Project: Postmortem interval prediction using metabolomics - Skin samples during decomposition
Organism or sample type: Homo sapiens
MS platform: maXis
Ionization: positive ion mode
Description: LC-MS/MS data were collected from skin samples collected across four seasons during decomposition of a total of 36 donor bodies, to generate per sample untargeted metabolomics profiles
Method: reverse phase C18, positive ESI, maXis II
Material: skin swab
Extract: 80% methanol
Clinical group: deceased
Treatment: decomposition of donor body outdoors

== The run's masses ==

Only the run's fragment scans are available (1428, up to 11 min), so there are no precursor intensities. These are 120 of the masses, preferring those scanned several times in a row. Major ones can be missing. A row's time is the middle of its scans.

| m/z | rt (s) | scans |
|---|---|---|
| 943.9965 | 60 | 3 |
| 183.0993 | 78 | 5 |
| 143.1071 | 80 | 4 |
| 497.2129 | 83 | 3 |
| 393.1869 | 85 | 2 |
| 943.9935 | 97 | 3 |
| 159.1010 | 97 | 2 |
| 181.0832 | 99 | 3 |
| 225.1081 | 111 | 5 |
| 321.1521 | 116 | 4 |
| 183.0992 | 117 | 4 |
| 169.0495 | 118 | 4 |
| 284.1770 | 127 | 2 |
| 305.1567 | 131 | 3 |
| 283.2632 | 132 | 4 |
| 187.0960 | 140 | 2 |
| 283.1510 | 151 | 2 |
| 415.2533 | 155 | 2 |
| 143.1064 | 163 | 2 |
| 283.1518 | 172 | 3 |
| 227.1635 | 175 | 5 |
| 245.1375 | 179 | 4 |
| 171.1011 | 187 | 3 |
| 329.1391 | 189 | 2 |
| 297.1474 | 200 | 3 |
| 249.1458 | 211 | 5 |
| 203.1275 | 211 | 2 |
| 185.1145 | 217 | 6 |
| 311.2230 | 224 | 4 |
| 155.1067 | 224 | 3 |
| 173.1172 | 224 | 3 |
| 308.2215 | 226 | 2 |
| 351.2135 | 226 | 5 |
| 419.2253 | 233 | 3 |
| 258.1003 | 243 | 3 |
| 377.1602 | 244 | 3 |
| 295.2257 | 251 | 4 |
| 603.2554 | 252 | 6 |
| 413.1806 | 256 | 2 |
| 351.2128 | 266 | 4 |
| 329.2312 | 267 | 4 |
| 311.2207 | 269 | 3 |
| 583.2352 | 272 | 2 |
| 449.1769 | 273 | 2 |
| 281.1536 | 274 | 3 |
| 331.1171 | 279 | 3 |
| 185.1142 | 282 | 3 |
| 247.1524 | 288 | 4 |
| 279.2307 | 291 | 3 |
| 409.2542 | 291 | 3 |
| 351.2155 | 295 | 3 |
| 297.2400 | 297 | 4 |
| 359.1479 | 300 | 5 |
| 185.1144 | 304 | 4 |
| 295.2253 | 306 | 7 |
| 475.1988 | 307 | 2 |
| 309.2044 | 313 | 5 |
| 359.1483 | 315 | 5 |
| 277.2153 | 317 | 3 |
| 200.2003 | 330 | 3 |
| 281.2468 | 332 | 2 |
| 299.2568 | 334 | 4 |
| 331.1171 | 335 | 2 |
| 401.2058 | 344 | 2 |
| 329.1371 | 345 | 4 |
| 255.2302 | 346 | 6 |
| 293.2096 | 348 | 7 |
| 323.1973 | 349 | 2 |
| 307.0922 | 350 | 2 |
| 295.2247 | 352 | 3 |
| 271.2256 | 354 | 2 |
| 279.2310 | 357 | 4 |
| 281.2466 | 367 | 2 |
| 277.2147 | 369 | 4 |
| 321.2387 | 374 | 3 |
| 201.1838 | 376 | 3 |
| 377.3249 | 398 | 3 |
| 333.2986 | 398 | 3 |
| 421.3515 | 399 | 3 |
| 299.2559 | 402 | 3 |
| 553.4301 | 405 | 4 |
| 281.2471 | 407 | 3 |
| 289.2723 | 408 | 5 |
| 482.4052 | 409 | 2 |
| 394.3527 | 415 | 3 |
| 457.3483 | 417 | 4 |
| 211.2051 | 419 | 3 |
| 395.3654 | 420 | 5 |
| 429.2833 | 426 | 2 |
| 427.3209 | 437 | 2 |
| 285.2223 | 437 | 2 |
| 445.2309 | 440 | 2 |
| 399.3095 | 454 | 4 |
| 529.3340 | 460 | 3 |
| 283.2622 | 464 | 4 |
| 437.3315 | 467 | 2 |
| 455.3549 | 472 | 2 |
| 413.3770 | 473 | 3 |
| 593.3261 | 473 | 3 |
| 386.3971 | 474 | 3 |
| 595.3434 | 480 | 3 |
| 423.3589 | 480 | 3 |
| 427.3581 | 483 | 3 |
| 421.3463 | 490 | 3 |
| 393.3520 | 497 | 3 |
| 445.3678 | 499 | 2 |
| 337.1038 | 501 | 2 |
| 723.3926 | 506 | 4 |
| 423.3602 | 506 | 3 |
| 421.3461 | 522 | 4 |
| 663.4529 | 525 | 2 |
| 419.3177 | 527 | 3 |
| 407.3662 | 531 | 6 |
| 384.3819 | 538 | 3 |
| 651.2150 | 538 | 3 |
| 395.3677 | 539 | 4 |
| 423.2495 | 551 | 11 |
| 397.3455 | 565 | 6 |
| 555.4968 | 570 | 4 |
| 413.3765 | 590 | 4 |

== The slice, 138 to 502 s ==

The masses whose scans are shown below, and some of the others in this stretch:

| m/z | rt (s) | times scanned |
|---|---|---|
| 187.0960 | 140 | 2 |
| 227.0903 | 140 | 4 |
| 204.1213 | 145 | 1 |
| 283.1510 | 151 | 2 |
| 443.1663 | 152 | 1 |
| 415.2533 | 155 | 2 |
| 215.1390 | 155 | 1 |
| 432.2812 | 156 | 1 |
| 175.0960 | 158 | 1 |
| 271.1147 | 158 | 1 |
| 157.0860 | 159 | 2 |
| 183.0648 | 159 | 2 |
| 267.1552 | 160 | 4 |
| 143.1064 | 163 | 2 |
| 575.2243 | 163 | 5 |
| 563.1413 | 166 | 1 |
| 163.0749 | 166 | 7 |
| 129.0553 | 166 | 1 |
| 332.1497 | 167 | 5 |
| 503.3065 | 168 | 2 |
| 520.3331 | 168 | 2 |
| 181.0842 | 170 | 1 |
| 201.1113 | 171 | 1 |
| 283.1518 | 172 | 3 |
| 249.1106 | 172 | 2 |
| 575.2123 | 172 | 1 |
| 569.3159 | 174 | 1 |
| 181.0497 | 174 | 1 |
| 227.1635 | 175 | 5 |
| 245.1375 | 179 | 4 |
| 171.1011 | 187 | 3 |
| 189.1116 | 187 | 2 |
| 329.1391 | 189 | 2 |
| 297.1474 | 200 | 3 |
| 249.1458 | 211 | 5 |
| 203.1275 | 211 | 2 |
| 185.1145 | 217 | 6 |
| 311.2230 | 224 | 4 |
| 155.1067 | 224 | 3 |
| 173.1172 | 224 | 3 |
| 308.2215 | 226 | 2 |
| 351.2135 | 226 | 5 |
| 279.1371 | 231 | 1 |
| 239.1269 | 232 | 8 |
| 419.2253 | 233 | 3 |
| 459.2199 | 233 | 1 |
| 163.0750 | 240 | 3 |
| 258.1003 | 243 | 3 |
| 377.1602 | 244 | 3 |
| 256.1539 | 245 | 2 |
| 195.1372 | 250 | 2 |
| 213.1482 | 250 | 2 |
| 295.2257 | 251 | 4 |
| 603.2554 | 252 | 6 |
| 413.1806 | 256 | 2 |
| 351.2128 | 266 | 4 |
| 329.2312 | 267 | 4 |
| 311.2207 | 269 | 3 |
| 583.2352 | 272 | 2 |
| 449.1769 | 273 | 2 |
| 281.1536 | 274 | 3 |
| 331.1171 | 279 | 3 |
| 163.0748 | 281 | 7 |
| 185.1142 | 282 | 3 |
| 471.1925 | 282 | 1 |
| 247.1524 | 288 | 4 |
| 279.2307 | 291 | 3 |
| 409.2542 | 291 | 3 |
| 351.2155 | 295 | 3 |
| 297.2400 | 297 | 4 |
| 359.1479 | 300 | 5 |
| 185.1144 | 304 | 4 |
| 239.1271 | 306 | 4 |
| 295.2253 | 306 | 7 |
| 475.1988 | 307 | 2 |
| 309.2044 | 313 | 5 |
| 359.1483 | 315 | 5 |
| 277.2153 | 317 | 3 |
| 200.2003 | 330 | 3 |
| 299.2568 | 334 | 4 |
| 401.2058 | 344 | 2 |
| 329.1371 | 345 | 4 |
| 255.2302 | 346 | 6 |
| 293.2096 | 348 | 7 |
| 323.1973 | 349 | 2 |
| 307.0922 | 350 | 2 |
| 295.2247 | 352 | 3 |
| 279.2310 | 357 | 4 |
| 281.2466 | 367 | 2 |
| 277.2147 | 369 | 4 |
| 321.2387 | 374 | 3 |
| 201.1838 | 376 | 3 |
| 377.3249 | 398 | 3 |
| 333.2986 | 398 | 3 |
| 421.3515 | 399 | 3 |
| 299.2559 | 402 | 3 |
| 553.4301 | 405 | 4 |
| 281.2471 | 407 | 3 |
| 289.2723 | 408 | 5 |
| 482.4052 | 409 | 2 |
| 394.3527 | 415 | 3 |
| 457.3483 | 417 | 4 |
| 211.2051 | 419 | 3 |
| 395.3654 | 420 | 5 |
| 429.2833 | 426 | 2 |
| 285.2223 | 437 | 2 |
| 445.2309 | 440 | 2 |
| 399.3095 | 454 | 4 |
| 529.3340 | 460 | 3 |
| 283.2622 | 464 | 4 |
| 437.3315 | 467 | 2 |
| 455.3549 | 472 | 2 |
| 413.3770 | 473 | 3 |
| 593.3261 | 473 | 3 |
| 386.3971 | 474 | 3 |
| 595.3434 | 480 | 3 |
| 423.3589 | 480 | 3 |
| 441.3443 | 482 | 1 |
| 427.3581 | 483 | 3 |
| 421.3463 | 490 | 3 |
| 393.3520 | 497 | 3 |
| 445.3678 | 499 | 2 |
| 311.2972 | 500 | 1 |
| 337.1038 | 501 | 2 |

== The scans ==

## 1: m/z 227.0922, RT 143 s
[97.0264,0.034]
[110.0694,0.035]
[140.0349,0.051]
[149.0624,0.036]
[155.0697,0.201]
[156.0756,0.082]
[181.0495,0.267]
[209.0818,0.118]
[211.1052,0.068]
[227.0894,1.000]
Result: Composition C11H15O5+; not identified further. This scan alone may not settle the call.

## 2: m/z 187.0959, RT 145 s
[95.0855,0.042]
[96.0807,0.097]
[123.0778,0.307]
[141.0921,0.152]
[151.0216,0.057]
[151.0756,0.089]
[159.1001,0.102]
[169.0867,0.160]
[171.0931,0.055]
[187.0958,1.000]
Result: Ion C9H15O4+, likely [M+H]+ of C9H14O4; structure open.

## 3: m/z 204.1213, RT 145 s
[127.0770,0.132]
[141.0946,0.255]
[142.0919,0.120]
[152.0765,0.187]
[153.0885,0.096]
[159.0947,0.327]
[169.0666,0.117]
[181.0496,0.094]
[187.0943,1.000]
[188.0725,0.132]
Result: Composition C9H18NO4+; not identified further. This scan alone may not settle the call.

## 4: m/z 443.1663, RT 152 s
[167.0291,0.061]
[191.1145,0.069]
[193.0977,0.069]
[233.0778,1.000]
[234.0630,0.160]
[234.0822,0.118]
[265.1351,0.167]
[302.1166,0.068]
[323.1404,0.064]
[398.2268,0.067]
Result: Tentative composition C22H28NaO8+. This scan alone may not settle the call. Estimated probability 0.88.
Peak formulas, by exact mass:
- 233.0778 C11H14NaO4+

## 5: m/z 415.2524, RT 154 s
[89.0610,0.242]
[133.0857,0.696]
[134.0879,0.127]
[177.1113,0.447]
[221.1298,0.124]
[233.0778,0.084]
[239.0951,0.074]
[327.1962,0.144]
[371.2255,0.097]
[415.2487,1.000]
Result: Small ions: 89.0610 C4H9O2+. Commonly read as 89.0610 (polyethylene glycol unit), though other structures fit.

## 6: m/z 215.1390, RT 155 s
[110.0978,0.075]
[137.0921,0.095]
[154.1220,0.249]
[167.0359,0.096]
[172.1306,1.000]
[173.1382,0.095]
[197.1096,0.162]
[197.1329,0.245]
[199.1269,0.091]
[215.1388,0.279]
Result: Composition C10H19N2O3+; not identified further. This scan alone may not settle the call. Much of the strong signal is not assigned to this ion.

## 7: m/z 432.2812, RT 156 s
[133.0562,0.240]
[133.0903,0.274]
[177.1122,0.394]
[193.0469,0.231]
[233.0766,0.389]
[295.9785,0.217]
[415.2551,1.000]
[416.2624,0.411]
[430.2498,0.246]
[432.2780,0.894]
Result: Tentative composition C18H42NO10+. This ion alone may not settle the call.

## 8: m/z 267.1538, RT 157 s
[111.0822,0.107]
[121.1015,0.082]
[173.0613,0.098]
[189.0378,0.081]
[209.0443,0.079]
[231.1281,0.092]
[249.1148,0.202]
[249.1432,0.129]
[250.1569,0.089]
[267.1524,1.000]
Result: Losses from the precursor: H2O to 249.1432. Small ions: 111.0822 C7H11O+.

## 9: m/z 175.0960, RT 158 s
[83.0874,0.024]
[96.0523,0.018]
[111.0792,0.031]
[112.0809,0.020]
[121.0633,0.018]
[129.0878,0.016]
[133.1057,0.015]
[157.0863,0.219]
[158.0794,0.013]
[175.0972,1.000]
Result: Ion C8H15O4+, likely [M+H]+ of C8H14O4; structure open. This scan alone may not settle the call. Estimated probability 0.92.
Peak formulas, by exact mass:
- 175.0972 precursor
- 157.0863 C8H13O3+
- 121.0633 C8H9O+
- 111.0792 C7H11O+
Chance of each structure for C8H14O4 [M+H]+:
- Suberic acid, O=C(O)CCCCCCC(=O)O 0.14
- other 0.86

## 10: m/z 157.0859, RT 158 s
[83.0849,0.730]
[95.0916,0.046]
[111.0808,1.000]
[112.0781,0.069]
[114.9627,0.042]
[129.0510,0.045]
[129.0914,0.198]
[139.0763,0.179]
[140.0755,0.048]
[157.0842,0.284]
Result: Comes out with scan 9, and the two masses fit one molecule, C8H14O4, as [M+H]+ there and [M+H-H2O]+ here. The ion is then C8H13O3+.
Peak formulas, by exact mass:
- 157.0842 precursor
- 139.0763 C8H11O2+
- 129.0914 C7H13O2+
- 111.0808 C7H11O+
- 83.0849 C6H11+
Chance of each structure for C8H12O3 [M+H]+:
- 3,3,5-trimethyloxane-2,6-dione, CC1CC(C)(C)C(=O)OC1=O 0.11
- other 0.89

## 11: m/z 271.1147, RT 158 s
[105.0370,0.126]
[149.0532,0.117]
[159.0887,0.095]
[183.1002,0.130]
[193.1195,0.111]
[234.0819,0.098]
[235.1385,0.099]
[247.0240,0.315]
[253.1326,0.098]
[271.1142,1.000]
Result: Composition C11H20NaO6+; not identified further. This ion alone may not settle the call.

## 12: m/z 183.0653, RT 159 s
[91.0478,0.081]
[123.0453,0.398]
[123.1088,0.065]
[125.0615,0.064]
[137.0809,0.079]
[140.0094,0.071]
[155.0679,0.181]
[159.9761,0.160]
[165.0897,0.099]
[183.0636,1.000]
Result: Ion C9H11O4+, likely [M+H]+ of C9H10O4; structure open.

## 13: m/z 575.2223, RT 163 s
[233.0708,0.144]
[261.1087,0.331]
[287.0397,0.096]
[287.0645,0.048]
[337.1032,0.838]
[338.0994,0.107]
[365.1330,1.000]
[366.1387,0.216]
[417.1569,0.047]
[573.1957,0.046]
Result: Ion C31H36NaO9+, likely [M+Na]+ of C31H36O9; structure open. Estimated probability 0.74.
Peak formulas, by exact mass:
- 365.1330 C20H22NaO5+
- 337.1032 C18H18NaO5+
- 261.1087 C13H18NaO4+

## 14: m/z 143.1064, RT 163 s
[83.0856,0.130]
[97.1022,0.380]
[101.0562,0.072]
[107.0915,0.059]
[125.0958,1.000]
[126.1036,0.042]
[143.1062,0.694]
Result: Ion C8H15O2+, likely [M+H]+ of C8H14O2; structure open. Estimated probability 0.96. Likely class: Lactones.
Peak formulas, by exact mass:
- 143.1062 precursor
- 125.0958 C8H13O+
- 97.1022 C7H13+
- 83.0856 C6H11+
Chance of each structure for C8H14O2 [M+H]+:
- CCCC1CCCC(=O)O1 0.29
- gamma-Octanolactone, CCCCC1CCC(=O)O1 0.12
- other 0.59

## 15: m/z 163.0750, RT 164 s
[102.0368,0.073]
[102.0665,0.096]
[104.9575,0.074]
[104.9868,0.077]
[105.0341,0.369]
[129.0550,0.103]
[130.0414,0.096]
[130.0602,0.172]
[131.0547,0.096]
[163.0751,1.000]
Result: Tentative composition C10H11O2+. This scan alone may not settle the call.

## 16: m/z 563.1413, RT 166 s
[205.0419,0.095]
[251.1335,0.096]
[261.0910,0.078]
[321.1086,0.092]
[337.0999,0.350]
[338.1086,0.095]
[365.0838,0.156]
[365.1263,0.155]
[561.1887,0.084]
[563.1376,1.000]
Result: Formula candidates: C23H33O12P2+ 0.24.

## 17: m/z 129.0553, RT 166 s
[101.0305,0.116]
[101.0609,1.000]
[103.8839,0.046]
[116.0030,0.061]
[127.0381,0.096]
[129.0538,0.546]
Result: Tentative composition C6H9O3+. This scan alone may not settle the call. Estimated probability 0.88.
Peak formulas, by exact mass:
- 129.0538 precursor
- 101.0609 C5H9O2+
Chance of each structure for C6H8O3 [M+H]+:
- Furaneol, CC1=C(O)C(=O)C(C)O1 0.12
- 5-hydroxy-3,4-dimethyl-3H-furan-2-one, CC1=C(O)OC(=O)C1C 0.05
- 3-ethenyl-1,4-dioxan-2-one, C=CC1OCCOC1=O 0.04
- 3-oxopent-1-enyl formate, CCC(=O)C=COC=O 0.03
- other 0.76

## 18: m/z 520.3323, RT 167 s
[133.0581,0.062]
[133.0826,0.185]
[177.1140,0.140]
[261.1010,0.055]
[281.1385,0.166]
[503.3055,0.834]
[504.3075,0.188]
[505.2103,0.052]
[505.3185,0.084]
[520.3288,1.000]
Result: [M+NH4]+ of C22H46O12, probably undecaethylene glycol, OCCOCCOCCOCCOCCOCCOCCOCCOCCOCCOCCO. This scan alone may not settle the call. Estimated probability 0.79.
Peak formulas, by exact mass:
- 520.3288 precursor
- 503.3055 C22H47O12+
- 281.1385 C15H21O5+
- 177.1140 C8H17O4+ (piece *CCOCCOCCOCCO)
Chance of each structure for C22H46O12 [M+NH4]+:
- undecaethylene glycol, OCCOCCOCCOCCOCCOCCOCCOCCOCCOCCOCCO 0.79
- other 0.21

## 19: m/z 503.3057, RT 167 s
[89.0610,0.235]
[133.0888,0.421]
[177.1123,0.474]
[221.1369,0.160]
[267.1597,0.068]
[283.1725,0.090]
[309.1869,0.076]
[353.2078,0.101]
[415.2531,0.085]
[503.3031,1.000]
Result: Appears at about the same time as scan 18, and the two masses fit one molecule, C22H46O12, as [M+NH4]+ there and [M+H]+ here. [M+H]+ of C22H46O12, probably undecaethylene glycol, OCCOCCOCCOCCOCCOCCOCCOCCOCCOCCOCCO. Estimated probability 0.85.
Peak formulas, by exact mass:
- 503.3031 precursor
- 415.2531 C18H39O10+ (piece *OCCOCCOCCOCCOCCOCCOCCOCCOCCO)
- 283.1725 C12H27O7+ (piece *OCCOCCOCCOCCOCCOCCO)
- 267.1597 C15H23O4+
- 221.1369 C10H21O5+ (piece *CCOCCOCCOCCOCCO)
- 177.1123 C8H17O4+ (piece *CCOCCOCCOCCO)
- 89.0610 C4H9O2+ (piece *CCOCCO)
Chance of each structure for C22H46O12 [M+H]+:
- undecaethylene glycol, OCCOCCOCCOCCOCCOCCOCCOCCOCCOCCOCCO 0.85
- other 0.15

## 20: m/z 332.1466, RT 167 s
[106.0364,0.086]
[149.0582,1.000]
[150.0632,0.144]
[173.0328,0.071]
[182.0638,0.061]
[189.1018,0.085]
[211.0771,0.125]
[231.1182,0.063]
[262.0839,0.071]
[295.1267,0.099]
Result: Tentative composition C18H22NO5+. This scan alone may not settle the call. Estimated probability 0.86.
Peak formulas, by exact mass:
- 211.0771 C14H11O2+
- 149.0582 C9H9O2+

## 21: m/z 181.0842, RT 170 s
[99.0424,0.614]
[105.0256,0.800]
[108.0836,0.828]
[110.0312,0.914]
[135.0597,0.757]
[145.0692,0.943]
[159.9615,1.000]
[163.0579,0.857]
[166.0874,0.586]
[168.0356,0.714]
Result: Tentative composition C10H13O3+. This scan alone may not settle the call. Much of the strong signal is not assigned to this ion.

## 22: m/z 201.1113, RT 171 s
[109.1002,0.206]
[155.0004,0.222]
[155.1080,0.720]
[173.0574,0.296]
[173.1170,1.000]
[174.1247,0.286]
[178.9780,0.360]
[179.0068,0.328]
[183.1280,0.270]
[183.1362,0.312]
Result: Ion C10H17O4+, likely [M+H]+ of C10H16O4; structure open.

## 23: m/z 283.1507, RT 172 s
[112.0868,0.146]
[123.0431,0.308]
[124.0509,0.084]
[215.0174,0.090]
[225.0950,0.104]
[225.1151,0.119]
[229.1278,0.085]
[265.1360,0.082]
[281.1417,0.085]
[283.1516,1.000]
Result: Tentative composition C15H23O5+. This scan alone may not settle the call.

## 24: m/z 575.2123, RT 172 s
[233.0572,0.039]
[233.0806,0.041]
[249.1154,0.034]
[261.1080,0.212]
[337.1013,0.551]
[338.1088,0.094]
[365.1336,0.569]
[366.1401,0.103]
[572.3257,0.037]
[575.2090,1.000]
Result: Tentative composition C27H36NaO12+. This scan alone may not settle the call. Estimated probability 0.75.
Peak formulas, by exact mass:
- 575.2090 precursor
- 365.1336 C20H22NaO5+
- 337.1013 C18H18NaO5+
- 261.1080 C13H18NaO4+
- 233.0572 C14H10NaO2+

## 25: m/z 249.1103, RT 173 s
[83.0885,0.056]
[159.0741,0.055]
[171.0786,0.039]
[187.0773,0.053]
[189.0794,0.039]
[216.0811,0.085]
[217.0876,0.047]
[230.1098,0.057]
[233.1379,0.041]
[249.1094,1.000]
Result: Composition C14H17O4+; not identified further. This scan alone may not settle the call.

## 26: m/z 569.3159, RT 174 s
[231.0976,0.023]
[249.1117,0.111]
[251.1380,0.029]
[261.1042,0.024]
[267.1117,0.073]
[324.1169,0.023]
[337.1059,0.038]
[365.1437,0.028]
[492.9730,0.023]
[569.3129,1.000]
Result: [M+Na]+ of C24H50O13; best candidate, uncertain: dodecaethylene glycol, OCCOCCOCCOCCOCCOCCOCCOCCOCCOCCOCCOCCO. This ion alone may not settle the call. Estimated probability 0.65.
Peak formulas, by exact mass:
- 569.3129 precursor
- 365.1437 C13H26NaO10+

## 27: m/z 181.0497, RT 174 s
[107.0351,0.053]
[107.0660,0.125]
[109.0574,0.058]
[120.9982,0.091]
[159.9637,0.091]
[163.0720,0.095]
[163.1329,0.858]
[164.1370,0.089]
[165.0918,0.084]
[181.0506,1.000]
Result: Tentative composition C9H9O4+. This scan alone may not settle the call.

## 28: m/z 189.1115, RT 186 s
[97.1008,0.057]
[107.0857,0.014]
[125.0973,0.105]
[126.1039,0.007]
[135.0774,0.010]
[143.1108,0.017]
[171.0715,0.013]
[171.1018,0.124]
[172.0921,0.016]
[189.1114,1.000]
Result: Neutral formula C9H16O4 ([M+H]+); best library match Azelaic acid, SMILES O=C(O)CCCCCCCC(=O)O. In shorthand, FA 9:1;O2.
Peak formulas, by exact mass:
- 189.1114 precursor
- 171.1018 C9H15O3+
- 125.0973 C8H13O+
- 107.0857 C8H11+
- 97.1008 C7H13+

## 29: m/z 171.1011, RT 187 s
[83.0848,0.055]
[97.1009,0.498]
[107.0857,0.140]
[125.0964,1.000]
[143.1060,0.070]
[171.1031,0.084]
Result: Comes out with scan 28, and together they fit one molecule, C9H16O4, as [M+H]+ there and [M+H-H2O]+ here. That would make the ion C9H15O3+.
Peak formulas, by exact mass:
- 171.1031 precursor
- 143.1060 C8H15O2+
- 125.0964 C8H13O+
- 107.0857 C8H11+
- 97.1009 C7H13+
- 83.0848 C6H11+

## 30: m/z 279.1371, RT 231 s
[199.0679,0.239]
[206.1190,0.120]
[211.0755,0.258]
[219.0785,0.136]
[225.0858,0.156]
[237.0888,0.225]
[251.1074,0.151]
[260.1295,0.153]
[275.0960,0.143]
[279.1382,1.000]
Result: Losses from the precursor: C2H4 to 251.1074, C5H8 to 211.0755.

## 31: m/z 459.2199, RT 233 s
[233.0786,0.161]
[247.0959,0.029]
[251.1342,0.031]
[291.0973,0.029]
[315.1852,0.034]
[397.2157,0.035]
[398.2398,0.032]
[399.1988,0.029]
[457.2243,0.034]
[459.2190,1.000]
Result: Losses from the precursor: C2H4O2 to 399.1988.

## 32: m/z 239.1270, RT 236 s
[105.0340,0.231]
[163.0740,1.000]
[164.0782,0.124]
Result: Ion C13H19O4+, likely [M+H]+ of C13H18O4; structure open. Estimated probability 1.00.
Peak formulas, by exact mass:
- 163.0740 C10H11O2+
- 105.0340 C7H5O+

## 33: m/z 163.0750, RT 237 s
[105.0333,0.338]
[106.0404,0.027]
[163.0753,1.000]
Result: Composition C10H11O2+; not identified further. Possibly formed in the source. Estimated probability 1.00.
Peak formulas, by exact mass:
- 163.0753 precursor
- 105.0333 C7H5O+

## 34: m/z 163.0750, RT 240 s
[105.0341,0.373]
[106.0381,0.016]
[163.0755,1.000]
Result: Composition C10H11O2+; not identified further. Possibly formed in the source. Estimated probability 1.00.
Peak formulas, by exact mass:
- 163.0755 precursor
- 105.0341 C7H5O+

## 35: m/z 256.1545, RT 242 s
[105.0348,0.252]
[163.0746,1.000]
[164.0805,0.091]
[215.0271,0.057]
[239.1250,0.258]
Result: Ion C13H22NO4+, likely [M+NH4]+ of C13H18O4; structure open. Estimated probability 0.96. Likely class: Benzene and substituted derivatives.
Peak formulas, by exact mass:
- 163.0746 C10H11O2+
- 105.0348 C7H5O+
Chance of each structure for C13H18O4 [M+NH4]+:
- 1-(2-hydroxypropoxy)propan-2-yl benzoate, CC(O)COCC(C)OC(=O)c1ccccc1 0.28
- 1-(1-hydroxypropan-2-yloxy)propan-2-yl benzoate, CC(CO)OCC(C)OC(=O)c1ccccc1 0.09
- 2-(2-hydroxypropoxy)propyl benzoate, CC(O)COC(C)COC(=O)c1ccccc1 0.07
- 2-(1-hydroxypropan-2-yloxy)propyl benzoate, CC(CO)OC(C)COC(=O)c1ccccc1 0.03
- other 0.53

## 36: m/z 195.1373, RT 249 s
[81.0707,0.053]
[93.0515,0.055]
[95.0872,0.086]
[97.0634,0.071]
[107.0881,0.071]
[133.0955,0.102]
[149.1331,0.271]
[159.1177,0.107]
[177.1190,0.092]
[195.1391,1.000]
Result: Composition C12H19O2+; not identified further. Estimated probability 0.97.
Peak formulas, by exact mass:
- 195.1391 precursor
- 159.1177 C12H15+
- 149.1331 C11H17+
- 97.0634 C6H9O+
- 95.0872 C7H11+
- 81.0707 C6H9+
Chance of each structure for C12H18O2 [M+H]+:
- 3-butyl-5,6,7,7a-tetrahydro-3H-2-benzofuran-1-one, CCCCC1OC(=O)C2CCCC=C12 0.13
- Cnidilide, CCCCC1OC(=O)C2C=CCCC12 0.06
- CCC1OC(=O)C2CC(C)=C(C)CC12 0.05
- other 0.76

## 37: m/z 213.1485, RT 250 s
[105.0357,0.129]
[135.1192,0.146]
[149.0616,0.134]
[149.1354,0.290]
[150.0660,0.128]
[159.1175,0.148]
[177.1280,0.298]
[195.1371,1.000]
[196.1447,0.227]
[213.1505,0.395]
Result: Composition C12H21O3+; not identified further. Estimated probability 0.98.
Peak formulas, by exact mass:
- 213.1505 precursor
- 195.1371 C12H19O2+
- 177.1280 C12H17O+
- 159.1175 C12H15+

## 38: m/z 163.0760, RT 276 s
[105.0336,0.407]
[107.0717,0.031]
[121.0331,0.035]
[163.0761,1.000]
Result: Composition C10H11O2+; not identified further. Estimated probability 0.99.
Peak formulas, by exact mass:
- 163.0761 precursor
- 105.0336 C7H5O+
Chance of each structure:
- Allyl benzoate, C=CCOC(=O)c1ccccc1 as [M+H]+ 0.18
- Benzoylacetone, CC(=O)CC(=O)c1ccccc1 as [M+H]+ 0.16
- 3-hydroxypropyl benzoate, O=C(OCCCO)c1ccccc1 as [M+H-H2O]+ 0.05
- other 0.61

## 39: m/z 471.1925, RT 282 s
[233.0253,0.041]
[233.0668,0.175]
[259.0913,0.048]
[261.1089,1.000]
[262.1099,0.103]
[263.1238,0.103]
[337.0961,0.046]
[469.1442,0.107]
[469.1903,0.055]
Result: Ion C24H32NaO8+, likely [M+Na]+ of C24H32O8; structure open. This scan alone may not settle the call. Estimated probability 0.77.
Peak formulas, by exact mass:
- 263.1238 C13H20NaO4+
- 261.1089 C13H18NaO4+
- 259.0913 C13H16NaO4+
- 233.0668 C9H13O7+

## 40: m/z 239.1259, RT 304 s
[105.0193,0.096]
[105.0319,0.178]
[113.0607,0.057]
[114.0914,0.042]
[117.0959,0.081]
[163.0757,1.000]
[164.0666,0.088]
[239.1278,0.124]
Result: Ion C13H19O4+, likely [M+H]+ of C13H18O4; structure open. Estimated probability 0.95.
Peak formulas, by exact mass:
- 239.1278 precursor
- 163.0757 C10H11O2+
- 113.0607 C6H9O2+
- 105.0319 C7H5O+
- 105.0193 C3H5O4+

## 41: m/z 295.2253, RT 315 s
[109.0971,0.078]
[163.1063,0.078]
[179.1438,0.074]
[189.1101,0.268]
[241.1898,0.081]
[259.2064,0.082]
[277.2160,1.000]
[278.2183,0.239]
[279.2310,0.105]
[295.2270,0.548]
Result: Composition C18H31O3+; not identified further. Estimated probability 1.00.
Peak formulas, by exact mass:
- 295.2270 precursor
- 277.2160 C18H29O2+
- 259.2064 C18H27O+
- 179.1438 C12H19O+

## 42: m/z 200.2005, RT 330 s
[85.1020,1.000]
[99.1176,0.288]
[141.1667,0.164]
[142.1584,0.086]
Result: Composition C12H26NO+; not identified further. Estimated probability 0.99.
Peak formulas, by exact mass:
- 142.1584 C9H20N+
- 99.1176 C7H15+
- 85.1020 C6H13+

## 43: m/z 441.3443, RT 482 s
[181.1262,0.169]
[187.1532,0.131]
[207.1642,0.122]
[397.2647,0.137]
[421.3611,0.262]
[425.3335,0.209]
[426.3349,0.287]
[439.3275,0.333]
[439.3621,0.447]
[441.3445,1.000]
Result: No annotation.

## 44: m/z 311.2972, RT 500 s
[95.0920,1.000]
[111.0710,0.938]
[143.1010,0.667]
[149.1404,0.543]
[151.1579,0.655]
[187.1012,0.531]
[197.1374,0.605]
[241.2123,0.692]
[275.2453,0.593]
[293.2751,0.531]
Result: Tentative composition C20H39O2+. This scan alone may not settle the call. Much of the strong signal is not assigned to this ion.

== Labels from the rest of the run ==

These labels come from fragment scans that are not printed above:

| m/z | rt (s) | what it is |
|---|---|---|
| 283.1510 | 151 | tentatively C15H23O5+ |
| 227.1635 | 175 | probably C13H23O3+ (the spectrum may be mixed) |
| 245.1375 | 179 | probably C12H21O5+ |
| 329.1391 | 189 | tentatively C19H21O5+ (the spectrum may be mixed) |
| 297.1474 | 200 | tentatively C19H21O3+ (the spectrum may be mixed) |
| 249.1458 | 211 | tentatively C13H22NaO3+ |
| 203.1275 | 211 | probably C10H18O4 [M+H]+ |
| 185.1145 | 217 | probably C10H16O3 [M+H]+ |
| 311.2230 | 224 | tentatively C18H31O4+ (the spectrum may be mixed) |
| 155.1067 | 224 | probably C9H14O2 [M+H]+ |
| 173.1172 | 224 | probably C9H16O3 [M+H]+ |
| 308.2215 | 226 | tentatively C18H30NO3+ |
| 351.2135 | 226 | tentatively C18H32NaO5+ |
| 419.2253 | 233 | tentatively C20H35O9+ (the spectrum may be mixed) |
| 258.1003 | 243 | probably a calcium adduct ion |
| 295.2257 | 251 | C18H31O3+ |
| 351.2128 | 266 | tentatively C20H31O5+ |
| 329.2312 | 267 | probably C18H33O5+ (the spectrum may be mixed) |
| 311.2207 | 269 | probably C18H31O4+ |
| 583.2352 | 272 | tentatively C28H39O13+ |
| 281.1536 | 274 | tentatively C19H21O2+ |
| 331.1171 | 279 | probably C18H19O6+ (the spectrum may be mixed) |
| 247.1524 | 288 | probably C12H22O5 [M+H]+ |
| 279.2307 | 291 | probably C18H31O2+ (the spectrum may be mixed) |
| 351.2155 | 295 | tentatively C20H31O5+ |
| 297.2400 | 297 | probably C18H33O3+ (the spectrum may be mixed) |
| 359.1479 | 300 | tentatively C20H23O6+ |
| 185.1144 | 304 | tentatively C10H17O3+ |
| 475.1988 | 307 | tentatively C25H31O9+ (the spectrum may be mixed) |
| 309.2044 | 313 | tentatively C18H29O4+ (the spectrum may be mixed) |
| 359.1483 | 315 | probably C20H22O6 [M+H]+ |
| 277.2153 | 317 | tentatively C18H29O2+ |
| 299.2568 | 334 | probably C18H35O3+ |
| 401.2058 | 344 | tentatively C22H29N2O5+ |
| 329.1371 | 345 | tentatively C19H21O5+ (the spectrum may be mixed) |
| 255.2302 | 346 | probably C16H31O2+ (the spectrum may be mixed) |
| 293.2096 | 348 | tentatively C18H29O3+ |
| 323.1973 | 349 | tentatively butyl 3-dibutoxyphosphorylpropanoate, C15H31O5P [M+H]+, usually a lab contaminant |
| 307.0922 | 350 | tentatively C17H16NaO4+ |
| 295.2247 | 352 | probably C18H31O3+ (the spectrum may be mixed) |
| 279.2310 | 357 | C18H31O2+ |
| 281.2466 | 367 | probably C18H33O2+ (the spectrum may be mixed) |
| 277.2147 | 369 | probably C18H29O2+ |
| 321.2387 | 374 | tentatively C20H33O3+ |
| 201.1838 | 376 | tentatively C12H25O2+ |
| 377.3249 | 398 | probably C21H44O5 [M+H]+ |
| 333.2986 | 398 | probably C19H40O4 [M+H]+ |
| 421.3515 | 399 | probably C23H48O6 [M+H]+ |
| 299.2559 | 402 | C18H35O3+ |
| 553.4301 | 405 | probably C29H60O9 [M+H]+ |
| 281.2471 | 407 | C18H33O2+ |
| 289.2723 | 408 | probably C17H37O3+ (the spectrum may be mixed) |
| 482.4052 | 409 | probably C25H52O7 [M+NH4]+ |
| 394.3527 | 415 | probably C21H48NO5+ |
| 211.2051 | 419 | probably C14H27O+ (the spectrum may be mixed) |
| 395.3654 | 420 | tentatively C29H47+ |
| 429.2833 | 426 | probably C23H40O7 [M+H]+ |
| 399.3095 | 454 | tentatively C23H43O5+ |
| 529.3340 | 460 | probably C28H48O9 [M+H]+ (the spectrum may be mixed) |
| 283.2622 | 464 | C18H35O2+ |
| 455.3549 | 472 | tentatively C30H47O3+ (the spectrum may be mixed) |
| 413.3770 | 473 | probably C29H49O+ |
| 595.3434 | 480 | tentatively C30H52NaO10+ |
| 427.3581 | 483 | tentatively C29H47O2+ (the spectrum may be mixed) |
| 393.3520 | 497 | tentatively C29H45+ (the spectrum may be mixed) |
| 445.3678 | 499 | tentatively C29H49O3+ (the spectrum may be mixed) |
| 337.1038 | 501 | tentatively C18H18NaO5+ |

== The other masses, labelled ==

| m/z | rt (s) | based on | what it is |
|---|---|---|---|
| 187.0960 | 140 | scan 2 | probably C9H14O4 [M+H]+ |
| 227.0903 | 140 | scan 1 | probably C11H15O5+ |
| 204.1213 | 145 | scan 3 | probably C9H18NO4+ |
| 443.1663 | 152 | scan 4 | tentatively C22H28NaO8+ |
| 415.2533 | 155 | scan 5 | not assigned |
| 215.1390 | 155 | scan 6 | probably C10H19N2O3+ (the spectrum may be mixed) |
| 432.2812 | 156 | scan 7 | tentatively C18H42NO10+ |
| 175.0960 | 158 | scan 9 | probably C8H14O4 [M+H]+ |
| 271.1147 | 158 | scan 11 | probably C11H20NaO6+ |
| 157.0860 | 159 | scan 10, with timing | probably [M+H-H2O]+ of the molecule that gives 175.0960 (C8H14O4) |
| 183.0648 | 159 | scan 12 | probably C9H10O4 [M+H]+ |
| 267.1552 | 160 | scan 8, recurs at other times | not assigned (perhaps background, or a peak's tail) |
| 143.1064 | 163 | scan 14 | probably C8H14O2 [M+H]+ |
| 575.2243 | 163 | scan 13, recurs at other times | probably C31H36O9 [M+Na]+ (perhaps background, or a peak's tail) |
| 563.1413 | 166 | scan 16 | not assigned |
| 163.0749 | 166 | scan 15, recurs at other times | tentatively C10H11O2+ (perhaps background, or a peak's tail) |
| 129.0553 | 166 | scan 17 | tentatively C6H9O3+ |
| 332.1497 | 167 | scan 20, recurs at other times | tentatively C18H22NO5+ (perhaps background, or a peak's tail) |
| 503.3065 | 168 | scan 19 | likely undecaethylene glycol, C22H46O12 [M+H]+, usually a lab contaminant |
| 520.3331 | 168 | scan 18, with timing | probably [M+NH4]+ of the molecule that gives 503.3065 (likely undecaethylene glycol), usually a lab contaminant |
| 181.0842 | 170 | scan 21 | tentatively C10H13O3+ (the spectrum may be mixed) |
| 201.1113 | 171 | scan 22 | probably C10H16O4 [M+H]+ |
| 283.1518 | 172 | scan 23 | tentatively C15H23O5+ |
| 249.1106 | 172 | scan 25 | probably C14H17O4+ |
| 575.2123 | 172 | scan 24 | tentatively C27H36NaO12+ |
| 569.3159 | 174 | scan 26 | tentatively dodecaethylene glycol, C24H50O13 [M+Na]+, usually a lab contaminant |
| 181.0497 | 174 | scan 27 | tentatively C9H9O4+ |
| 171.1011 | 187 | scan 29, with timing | probably [M+H-H2O]+ of the molecule that gives 189.1116 (putatively Azelaic acid) |
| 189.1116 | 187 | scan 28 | putatively Azelaic acid, C9H16O4 [M+H]+ |
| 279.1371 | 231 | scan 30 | not assigned |
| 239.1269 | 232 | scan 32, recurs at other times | probably C13H18O4 [M+H]+ (perhaps background, or a peak's tail) |
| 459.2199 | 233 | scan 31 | not assigned |
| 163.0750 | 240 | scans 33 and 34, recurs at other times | C10H11O2+ (perhaps background, or a peak's tail) |
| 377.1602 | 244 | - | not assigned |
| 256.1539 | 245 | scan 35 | probably C13H18O4 [M+NH4]+ |
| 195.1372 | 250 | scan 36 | C12H19O2+ |
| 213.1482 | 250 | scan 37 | C12H21O3+ |
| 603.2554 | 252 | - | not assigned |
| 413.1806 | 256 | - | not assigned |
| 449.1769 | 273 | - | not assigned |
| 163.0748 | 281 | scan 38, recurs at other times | C10H11O2+ (perhaps background, or a peak's tail) |
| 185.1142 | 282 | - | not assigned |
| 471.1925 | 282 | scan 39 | probably C24H32O8 [M+Na]+ |
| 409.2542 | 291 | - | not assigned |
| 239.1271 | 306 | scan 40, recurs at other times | probably C13H18O4 [M+H]+ (perhaps background, or a peak's tail) |
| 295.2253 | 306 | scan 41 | C18H31O3+ |
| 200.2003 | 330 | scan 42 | C12H26NO+ |
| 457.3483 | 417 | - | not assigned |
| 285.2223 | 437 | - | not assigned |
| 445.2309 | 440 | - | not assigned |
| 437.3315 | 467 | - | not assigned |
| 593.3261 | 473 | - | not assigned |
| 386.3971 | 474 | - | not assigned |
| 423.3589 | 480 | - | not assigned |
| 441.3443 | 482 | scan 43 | not assigned |
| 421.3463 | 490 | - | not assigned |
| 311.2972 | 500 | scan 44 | tentatively C20H39O2+ (the spectrum may be mixed) |

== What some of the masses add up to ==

- At 158 s, 2 masses probably come from one molecule, C8H14O4: 175.0960 [M+H]+ and 157.0860 [M+H-H2O]+.
- At 168 s, 2 masses probably come from one molecule, likely undecaethylene glycol (C22H46O12), usually a lab contaminant: 503.3065 [M+H]+ and 520.3331 [M+NH4]+.
- At 187 s, 2 masses probably come from one molecule, putatively Azelaic acid (C9H16O4): 189.1116 [M+H]+ and 171.1011 [M+H-H2O]+.